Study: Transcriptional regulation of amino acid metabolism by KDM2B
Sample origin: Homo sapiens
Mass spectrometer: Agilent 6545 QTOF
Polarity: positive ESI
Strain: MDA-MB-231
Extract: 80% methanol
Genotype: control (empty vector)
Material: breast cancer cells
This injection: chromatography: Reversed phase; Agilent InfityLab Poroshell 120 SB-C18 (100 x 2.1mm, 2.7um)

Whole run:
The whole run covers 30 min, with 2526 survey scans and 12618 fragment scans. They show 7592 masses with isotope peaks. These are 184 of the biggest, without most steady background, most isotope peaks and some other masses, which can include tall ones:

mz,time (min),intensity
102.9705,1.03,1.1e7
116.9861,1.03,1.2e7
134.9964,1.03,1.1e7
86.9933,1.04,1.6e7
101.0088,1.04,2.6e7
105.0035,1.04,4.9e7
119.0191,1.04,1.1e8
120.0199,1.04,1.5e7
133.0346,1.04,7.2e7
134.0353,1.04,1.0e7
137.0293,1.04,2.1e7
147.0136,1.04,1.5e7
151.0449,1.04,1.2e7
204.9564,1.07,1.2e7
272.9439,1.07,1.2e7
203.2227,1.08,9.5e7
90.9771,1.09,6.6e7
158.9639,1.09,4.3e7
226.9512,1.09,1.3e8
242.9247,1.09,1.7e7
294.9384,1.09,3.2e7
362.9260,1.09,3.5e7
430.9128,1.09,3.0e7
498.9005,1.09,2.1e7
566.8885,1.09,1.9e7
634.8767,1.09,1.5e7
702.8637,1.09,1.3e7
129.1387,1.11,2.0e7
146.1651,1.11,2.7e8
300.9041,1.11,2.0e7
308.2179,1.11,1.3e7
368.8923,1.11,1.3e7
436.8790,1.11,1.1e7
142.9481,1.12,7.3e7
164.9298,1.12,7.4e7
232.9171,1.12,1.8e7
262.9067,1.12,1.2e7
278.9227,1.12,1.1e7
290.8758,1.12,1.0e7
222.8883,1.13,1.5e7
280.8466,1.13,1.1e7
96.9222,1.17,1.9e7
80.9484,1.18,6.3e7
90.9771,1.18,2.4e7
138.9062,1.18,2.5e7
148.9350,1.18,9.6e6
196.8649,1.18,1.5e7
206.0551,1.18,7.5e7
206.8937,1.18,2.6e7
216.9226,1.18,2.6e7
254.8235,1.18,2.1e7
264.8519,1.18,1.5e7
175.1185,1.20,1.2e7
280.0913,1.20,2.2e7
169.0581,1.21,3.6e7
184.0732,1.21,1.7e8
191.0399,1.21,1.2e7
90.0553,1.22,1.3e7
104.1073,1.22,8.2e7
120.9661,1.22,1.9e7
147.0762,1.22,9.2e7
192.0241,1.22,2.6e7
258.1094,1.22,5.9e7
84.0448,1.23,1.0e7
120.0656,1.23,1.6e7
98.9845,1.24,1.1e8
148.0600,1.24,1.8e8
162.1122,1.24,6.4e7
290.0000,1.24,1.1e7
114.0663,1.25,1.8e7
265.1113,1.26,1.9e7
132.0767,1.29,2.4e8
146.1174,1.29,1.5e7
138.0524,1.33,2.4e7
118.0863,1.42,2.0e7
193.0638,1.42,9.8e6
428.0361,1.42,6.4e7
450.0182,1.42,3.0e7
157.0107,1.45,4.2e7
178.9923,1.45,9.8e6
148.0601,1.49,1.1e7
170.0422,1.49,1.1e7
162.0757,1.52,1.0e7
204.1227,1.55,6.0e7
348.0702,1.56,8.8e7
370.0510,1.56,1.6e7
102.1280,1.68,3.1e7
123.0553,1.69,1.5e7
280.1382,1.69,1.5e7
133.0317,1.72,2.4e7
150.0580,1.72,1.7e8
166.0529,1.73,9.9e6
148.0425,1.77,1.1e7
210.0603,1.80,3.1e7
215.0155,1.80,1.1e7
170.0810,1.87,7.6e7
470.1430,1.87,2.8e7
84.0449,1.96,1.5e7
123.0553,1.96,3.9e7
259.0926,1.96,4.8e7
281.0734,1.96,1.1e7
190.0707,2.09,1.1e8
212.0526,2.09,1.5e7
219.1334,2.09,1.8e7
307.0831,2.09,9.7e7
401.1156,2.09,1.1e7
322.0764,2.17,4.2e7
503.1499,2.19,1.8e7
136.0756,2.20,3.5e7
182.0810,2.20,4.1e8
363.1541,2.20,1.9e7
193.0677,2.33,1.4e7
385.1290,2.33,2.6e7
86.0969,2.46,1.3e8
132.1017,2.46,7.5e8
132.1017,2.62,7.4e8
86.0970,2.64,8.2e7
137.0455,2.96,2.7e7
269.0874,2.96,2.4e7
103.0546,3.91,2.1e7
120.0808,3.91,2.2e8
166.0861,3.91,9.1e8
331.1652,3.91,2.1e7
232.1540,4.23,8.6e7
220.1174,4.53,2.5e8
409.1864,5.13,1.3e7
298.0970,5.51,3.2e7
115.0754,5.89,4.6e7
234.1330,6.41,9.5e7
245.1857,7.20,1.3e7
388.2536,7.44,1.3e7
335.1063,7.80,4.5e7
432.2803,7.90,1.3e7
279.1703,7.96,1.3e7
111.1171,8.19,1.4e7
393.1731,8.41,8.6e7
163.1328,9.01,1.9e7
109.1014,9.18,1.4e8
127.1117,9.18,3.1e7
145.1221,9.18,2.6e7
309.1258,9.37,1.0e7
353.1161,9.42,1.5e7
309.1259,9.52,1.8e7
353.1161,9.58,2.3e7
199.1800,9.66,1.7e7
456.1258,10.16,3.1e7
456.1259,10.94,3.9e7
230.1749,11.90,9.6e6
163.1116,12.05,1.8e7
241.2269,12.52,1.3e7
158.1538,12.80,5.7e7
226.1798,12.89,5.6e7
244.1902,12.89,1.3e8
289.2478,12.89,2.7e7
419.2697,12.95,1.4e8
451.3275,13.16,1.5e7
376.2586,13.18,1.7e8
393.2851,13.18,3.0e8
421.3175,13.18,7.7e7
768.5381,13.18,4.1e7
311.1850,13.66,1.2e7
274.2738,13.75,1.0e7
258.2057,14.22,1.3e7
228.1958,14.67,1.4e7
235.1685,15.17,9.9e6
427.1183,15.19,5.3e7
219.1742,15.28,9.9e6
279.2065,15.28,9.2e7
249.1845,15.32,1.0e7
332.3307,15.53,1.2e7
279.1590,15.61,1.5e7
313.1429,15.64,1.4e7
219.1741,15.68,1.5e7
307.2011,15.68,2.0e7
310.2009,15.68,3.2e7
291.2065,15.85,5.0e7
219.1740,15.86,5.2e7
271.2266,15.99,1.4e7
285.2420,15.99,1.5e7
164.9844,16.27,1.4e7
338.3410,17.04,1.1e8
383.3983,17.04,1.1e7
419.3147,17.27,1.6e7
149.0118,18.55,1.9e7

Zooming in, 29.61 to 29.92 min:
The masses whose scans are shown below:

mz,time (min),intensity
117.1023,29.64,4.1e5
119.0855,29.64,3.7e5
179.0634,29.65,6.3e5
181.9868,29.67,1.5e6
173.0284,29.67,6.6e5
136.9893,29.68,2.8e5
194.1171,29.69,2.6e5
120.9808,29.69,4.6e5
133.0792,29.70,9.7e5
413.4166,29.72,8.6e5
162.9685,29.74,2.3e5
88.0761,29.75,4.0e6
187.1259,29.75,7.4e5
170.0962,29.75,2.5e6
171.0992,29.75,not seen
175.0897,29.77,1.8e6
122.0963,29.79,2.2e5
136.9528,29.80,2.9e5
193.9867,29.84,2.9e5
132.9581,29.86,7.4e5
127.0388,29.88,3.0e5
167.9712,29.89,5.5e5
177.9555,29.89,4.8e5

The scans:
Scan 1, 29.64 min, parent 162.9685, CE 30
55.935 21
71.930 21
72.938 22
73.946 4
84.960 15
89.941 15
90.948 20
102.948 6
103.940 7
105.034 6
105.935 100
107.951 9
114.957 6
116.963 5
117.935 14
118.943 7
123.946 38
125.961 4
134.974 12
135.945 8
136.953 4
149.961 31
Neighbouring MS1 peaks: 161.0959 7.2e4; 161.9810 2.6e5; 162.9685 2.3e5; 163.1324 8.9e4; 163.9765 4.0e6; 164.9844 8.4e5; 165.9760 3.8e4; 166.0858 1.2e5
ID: Likely inorganic or metal-containing ion. (p = 0.80)

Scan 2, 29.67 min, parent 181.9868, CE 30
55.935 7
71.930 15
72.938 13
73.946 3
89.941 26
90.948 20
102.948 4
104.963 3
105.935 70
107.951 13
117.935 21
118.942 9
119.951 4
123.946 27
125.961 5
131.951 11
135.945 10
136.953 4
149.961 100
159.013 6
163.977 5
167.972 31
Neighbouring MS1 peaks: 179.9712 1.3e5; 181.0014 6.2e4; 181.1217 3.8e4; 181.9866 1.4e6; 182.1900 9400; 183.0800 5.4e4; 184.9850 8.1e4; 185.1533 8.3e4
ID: Likely inorganic or metal-containing ion. (p = 0.80)

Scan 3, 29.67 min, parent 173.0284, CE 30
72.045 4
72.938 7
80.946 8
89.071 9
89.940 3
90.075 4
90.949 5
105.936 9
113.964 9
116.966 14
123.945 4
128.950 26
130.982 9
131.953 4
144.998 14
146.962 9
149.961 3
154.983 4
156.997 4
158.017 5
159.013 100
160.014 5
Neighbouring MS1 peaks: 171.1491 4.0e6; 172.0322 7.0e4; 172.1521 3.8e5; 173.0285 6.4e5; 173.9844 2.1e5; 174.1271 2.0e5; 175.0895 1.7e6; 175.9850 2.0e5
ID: Likely inorganic or metal-containing ion. (p = 0.80)

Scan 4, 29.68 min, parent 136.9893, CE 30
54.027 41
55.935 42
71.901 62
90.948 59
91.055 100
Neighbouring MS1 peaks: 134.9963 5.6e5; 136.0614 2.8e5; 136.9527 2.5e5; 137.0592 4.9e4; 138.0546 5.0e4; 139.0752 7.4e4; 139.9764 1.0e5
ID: Likely inorganic or metal-containing ion. This scan alone may not settle the call. (p = 0.78)

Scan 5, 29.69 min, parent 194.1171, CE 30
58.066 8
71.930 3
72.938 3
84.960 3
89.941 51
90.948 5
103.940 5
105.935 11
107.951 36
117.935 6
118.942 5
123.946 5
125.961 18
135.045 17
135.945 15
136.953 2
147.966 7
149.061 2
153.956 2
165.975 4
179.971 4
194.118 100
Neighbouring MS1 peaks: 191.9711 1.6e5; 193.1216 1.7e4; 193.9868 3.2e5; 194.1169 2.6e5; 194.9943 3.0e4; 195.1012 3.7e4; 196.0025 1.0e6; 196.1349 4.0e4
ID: Tentative composition C11H16NO2+. Some main peaks are unassigned, so the spectrum may be mixed. The spectrum may be mixed.

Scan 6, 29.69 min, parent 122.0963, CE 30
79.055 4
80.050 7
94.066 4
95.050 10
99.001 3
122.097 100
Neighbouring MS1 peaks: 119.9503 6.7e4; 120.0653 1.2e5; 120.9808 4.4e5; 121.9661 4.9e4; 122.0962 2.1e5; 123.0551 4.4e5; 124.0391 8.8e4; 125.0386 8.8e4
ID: Ion formula C8H12N+; adduct and structure open. (p = 0.98).
Structure candidates for C8H11N [M+H]+, most likely first:
9-azabicyclo[4.2.1]nona-1(8),6-diene, c1cc2[nH]c1CCCC2: 14%
other: 86%
Assigned peaks:
79.055: C6H7+ loss of C2H5N
80.050: C5H6N+ loss of C3H6
94.066: C6H8N+ loss of C2H4
122.097: C8H12N+ precursor

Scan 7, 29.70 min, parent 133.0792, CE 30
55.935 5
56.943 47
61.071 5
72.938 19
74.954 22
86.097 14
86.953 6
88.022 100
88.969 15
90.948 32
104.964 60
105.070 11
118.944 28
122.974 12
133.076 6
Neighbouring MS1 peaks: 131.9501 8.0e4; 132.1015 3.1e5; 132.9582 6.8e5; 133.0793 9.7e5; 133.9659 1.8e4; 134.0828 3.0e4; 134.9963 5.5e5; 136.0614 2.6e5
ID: Tentative composition C5H13N2S+. Some main peaks are unassigned, so the spectrum may be mixed.

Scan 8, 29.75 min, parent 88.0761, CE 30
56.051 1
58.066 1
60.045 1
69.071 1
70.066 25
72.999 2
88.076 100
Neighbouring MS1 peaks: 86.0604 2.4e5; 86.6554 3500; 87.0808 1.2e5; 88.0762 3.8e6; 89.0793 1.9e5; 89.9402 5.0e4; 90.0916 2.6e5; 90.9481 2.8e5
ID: Ion formula C4H10NO+; adduct and structure open. (p = 0.92).
Structure candidates, most likely first:
Diethanolamine, OCCNCCO as [M+H-H2O]+: 28%
1,2-dimethylaziridin-2-ol, CN1CC1(C)O as [M+H]+: 5%
2-(1-Aziridinyl)ethanol, OCCN1CC1 as [M+H]+: 4%
other: 63%
Assigned peaks:
70.066: C4H8N+ loss of H2O
88.076: C4H10NO+ precursor

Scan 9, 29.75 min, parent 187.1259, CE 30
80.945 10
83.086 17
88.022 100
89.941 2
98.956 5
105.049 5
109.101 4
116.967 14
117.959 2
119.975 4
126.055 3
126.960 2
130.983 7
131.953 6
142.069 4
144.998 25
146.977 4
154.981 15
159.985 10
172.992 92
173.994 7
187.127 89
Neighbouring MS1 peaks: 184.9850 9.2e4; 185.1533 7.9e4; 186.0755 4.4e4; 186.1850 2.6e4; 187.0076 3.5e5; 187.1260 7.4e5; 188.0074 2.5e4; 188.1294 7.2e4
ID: Ion C9H19N2S+, likely [M+H]+ of C9H18N2S; structure open.

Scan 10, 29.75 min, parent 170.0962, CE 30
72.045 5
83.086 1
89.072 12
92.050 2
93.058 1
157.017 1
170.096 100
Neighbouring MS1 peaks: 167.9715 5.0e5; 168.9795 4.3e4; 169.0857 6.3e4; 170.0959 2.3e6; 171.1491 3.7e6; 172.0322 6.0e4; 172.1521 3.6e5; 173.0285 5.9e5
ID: Ion formula C12H12N+; adduct and structure open.

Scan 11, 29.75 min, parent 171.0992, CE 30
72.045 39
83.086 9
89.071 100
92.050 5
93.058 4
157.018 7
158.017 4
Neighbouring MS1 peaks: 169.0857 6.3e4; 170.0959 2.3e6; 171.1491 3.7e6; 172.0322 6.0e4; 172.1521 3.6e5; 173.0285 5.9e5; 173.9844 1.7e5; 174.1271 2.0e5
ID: Ion formula C12H12N+; adduct and structure open. What was isolated is the M+1 isotope of that ion.

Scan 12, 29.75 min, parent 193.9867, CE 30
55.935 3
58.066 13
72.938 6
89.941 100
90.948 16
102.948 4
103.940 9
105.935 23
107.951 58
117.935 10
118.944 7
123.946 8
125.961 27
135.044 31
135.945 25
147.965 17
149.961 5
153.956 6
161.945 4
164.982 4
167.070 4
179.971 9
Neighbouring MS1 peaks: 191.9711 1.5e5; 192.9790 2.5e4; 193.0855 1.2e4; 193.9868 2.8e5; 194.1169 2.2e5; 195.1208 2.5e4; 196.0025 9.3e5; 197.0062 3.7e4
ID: Likely inorganic or metal-containing ion. (p = 0.80)

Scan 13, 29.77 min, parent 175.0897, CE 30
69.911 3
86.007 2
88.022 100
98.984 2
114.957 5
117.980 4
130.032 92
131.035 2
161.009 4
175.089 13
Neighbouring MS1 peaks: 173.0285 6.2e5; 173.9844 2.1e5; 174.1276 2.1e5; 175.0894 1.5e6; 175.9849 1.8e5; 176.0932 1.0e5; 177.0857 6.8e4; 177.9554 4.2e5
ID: Ion C7H15N2OS+, likely [M+H]+ of C7H14N2OS; structure open. (p = 0.89).
Structure candidates for C7H14N2OS [M+H]+, most likely first:
N,N-dimethylmorpholine-4-carbothioamide, CN(C)C(=S)N1CCOCC1: 36%
other: 64%
Assigned peaks:
88.022: C3H6NS+ loss of C4H9NO
130.032: C5H8NOS+ loss of C2H7N
175.089: C7H15N2OS+ precursor

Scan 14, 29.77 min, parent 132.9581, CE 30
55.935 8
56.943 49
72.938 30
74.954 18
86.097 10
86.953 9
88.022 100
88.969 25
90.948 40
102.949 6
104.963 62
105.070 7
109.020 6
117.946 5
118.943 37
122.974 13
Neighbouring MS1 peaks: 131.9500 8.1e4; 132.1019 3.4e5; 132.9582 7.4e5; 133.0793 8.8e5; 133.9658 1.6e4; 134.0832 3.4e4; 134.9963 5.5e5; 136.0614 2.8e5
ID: Likely inorganic or metal-containing ion. (p = 0.80) The spectrum may be mixed.

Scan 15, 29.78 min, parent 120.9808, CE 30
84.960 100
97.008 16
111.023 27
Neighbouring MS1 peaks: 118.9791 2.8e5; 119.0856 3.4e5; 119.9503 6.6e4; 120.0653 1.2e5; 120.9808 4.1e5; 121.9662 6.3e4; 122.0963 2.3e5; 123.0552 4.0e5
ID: Likely inorganic or metal-containing ion. This scan alone may not settle the call. (p = 0.78)

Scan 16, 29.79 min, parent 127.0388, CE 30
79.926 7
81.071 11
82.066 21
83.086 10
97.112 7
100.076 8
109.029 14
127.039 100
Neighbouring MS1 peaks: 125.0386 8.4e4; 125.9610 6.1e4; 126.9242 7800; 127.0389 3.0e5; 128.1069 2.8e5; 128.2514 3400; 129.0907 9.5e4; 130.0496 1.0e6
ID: Tentative composition C6H7O3+.

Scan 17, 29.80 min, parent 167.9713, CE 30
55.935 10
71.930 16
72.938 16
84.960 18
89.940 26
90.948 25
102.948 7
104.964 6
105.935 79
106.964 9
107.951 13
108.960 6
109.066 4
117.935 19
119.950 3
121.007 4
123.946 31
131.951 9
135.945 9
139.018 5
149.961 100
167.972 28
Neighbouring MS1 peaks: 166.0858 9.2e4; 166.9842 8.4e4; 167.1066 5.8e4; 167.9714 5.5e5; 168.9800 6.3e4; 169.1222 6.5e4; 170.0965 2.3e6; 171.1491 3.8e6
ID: Likely inorganic or metal-containing ion. (p = 0.80)

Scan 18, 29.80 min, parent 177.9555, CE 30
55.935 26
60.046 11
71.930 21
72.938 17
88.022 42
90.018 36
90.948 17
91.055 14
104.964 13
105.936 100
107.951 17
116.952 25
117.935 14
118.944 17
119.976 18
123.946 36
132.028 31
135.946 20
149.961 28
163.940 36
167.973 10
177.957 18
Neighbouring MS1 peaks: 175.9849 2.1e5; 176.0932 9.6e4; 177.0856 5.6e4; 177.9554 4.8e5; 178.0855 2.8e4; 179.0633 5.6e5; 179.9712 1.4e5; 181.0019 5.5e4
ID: Likely inorganic or metal-containing ion. (p = 0.80)

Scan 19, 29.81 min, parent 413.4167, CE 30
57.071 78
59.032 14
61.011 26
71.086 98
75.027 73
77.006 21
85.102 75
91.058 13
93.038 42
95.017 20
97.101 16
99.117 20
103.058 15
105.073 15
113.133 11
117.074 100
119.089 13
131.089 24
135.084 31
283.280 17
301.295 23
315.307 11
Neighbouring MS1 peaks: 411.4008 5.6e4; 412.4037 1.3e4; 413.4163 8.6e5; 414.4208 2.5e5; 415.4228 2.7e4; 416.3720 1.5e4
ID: Fragments with one fitting formula: 113.133 C8H17+, 99.117 C7H15+, 97.101 C7H13+, 85.102 C6H13+, 71.086 C5H11+.

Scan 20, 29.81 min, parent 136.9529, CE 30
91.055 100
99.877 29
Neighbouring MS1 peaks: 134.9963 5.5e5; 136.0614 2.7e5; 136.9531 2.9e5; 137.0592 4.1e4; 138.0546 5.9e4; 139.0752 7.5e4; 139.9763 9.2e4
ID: Likely iron adduct ion: FeCH5O4+. This scan alone may not settle the call. (p = 0.93)

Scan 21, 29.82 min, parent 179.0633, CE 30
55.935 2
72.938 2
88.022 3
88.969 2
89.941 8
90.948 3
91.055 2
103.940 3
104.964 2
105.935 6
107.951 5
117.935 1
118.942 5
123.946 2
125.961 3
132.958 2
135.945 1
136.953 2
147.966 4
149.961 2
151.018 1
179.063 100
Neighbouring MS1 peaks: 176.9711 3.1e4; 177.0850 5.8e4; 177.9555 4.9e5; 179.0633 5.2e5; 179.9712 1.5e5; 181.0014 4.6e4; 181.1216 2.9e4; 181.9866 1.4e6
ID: Likely inorganic or metal-containing ion. (p = 0.80)

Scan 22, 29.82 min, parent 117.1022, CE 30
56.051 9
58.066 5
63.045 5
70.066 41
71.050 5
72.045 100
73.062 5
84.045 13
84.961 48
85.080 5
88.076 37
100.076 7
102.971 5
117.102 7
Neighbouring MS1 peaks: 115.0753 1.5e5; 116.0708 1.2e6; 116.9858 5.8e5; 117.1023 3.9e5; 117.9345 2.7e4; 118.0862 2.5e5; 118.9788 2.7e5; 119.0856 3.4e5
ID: Ion C5H13N2O+, likely [M+H]+ of C5H12N2O; structure open. This scan alone may not settle the call. (p = 0.84) The spectrum may be mixed.
Structure candidates for C5H12N2O [M+H]+, most likely first:
Tetramethylurea, CN(C)C(=O)N(C)C: 48%
3-amino-N,N-dimethylpropanamide, CN(C)C(=O)CCN: 3%
other: 49%
Assigned peaks:
56.051: C3H6N+ loss of C2H7NO
58.066: C3H8N+ loss of C2H5NO
70.066: C4H8N+ loss of CH5NO
72.045: C3H6NO+ loss of C2H7N
88.076: C4H10NO+ loss of CH3N
100.076: C5H10NO+ loss of NH3
117.102: C5H13N2O+ precursor

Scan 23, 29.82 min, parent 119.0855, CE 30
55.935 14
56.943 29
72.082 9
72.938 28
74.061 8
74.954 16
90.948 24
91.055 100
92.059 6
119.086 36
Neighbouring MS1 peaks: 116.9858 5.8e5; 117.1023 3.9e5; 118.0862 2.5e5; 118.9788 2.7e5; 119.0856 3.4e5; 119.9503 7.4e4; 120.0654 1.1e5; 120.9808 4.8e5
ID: Ion formula C9H11+; adduct and structure open. Possibly formed in the source.

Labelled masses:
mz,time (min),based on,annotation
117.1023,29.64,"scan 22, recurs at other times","probably C5H12N2O [M+H]+ (the spectrum may be mixed) (perhaps background, or a peak's tail)"
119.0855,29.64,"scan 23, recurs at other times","probably C9H11+ (perhaps background, or a peak's tail)"
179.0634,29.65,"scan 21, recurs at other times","probably an inorganic or metal-containing ion (perhaps background, or a peak's tail)"
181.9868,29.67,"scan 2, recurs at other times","probably an inorganic or metal-containing ion (perhaps background, or a peak's tail)"
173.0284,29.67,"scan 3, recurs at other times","probably an inorganic or metal-containing ion (perhaps background, or a peak's tail)"
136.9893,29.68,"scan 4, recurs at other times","probably an inorganic or metal-containing ion (perhaps background, or a peak's tail)"
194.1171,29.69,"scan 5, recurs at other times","tentatively C11H16NO2+ (the spectrum may be mixed) (perhaps background, or a peak's tail)"
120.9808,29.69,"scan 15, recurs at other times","probably an inorganic or metal-containing ion (perhaps background, or a peak's tail)"
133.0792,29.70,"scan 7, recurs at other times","tentatively C5H13N2S+ (the spectrum may be mixed) (perhaps background, or a peak's tail)"
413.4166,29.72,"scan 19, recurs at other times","unknown (perhaps background, or a peak's tail)"
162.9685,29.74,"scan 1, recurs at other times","probably an inorganic or metal-containing ion (perhaps background, or a peak's tail)"
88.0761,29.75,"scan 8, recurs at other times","C4H10NO+ (perhaps background, or a peak's tail)"
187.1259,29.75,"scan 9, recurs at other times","probably C9H18N2S [M+H]+ (perhaps background, or a peak's tail)"
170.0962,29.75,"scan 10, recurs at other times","probably C12H12N+ (perhaps background, or a peak's tail)"
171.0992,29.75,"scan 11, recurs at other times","perhaps an isotope peak of C12H12N+ (not in the survey scan, so doubtful) (perhaps background, or a peak's tail)"
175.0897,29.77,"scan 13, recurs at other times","probably C7H14N2OS [M+H]+ (perhaps background, or a peak's tail)"
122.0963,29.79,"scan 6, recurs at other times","C8H12N+ (perhaps background, or a peak's tail)"
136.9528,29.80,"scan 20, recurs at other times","probably an iron adduct ion (perhaps background, or a peak's tail)"
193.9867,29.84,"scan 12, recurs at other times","probably an inorganic or metal-containing ion (perhaps background, or a peak's tail)"
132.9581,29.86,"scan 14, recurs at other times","probably an inorganic or metal-containing ion (perhaps background, or a peak's tail)"
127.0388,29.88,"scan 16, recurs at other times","tentatively C6H7O3+ (perhaps background, or a peak's tail)"
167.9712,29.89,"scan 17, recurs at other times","probably an inorganic or metal-containing ion (perhaps background, or a peak's tail)"
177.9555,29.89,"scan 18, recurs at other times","probably an inorganic or metal-containing ion (perhaps background, or a peak's tail)"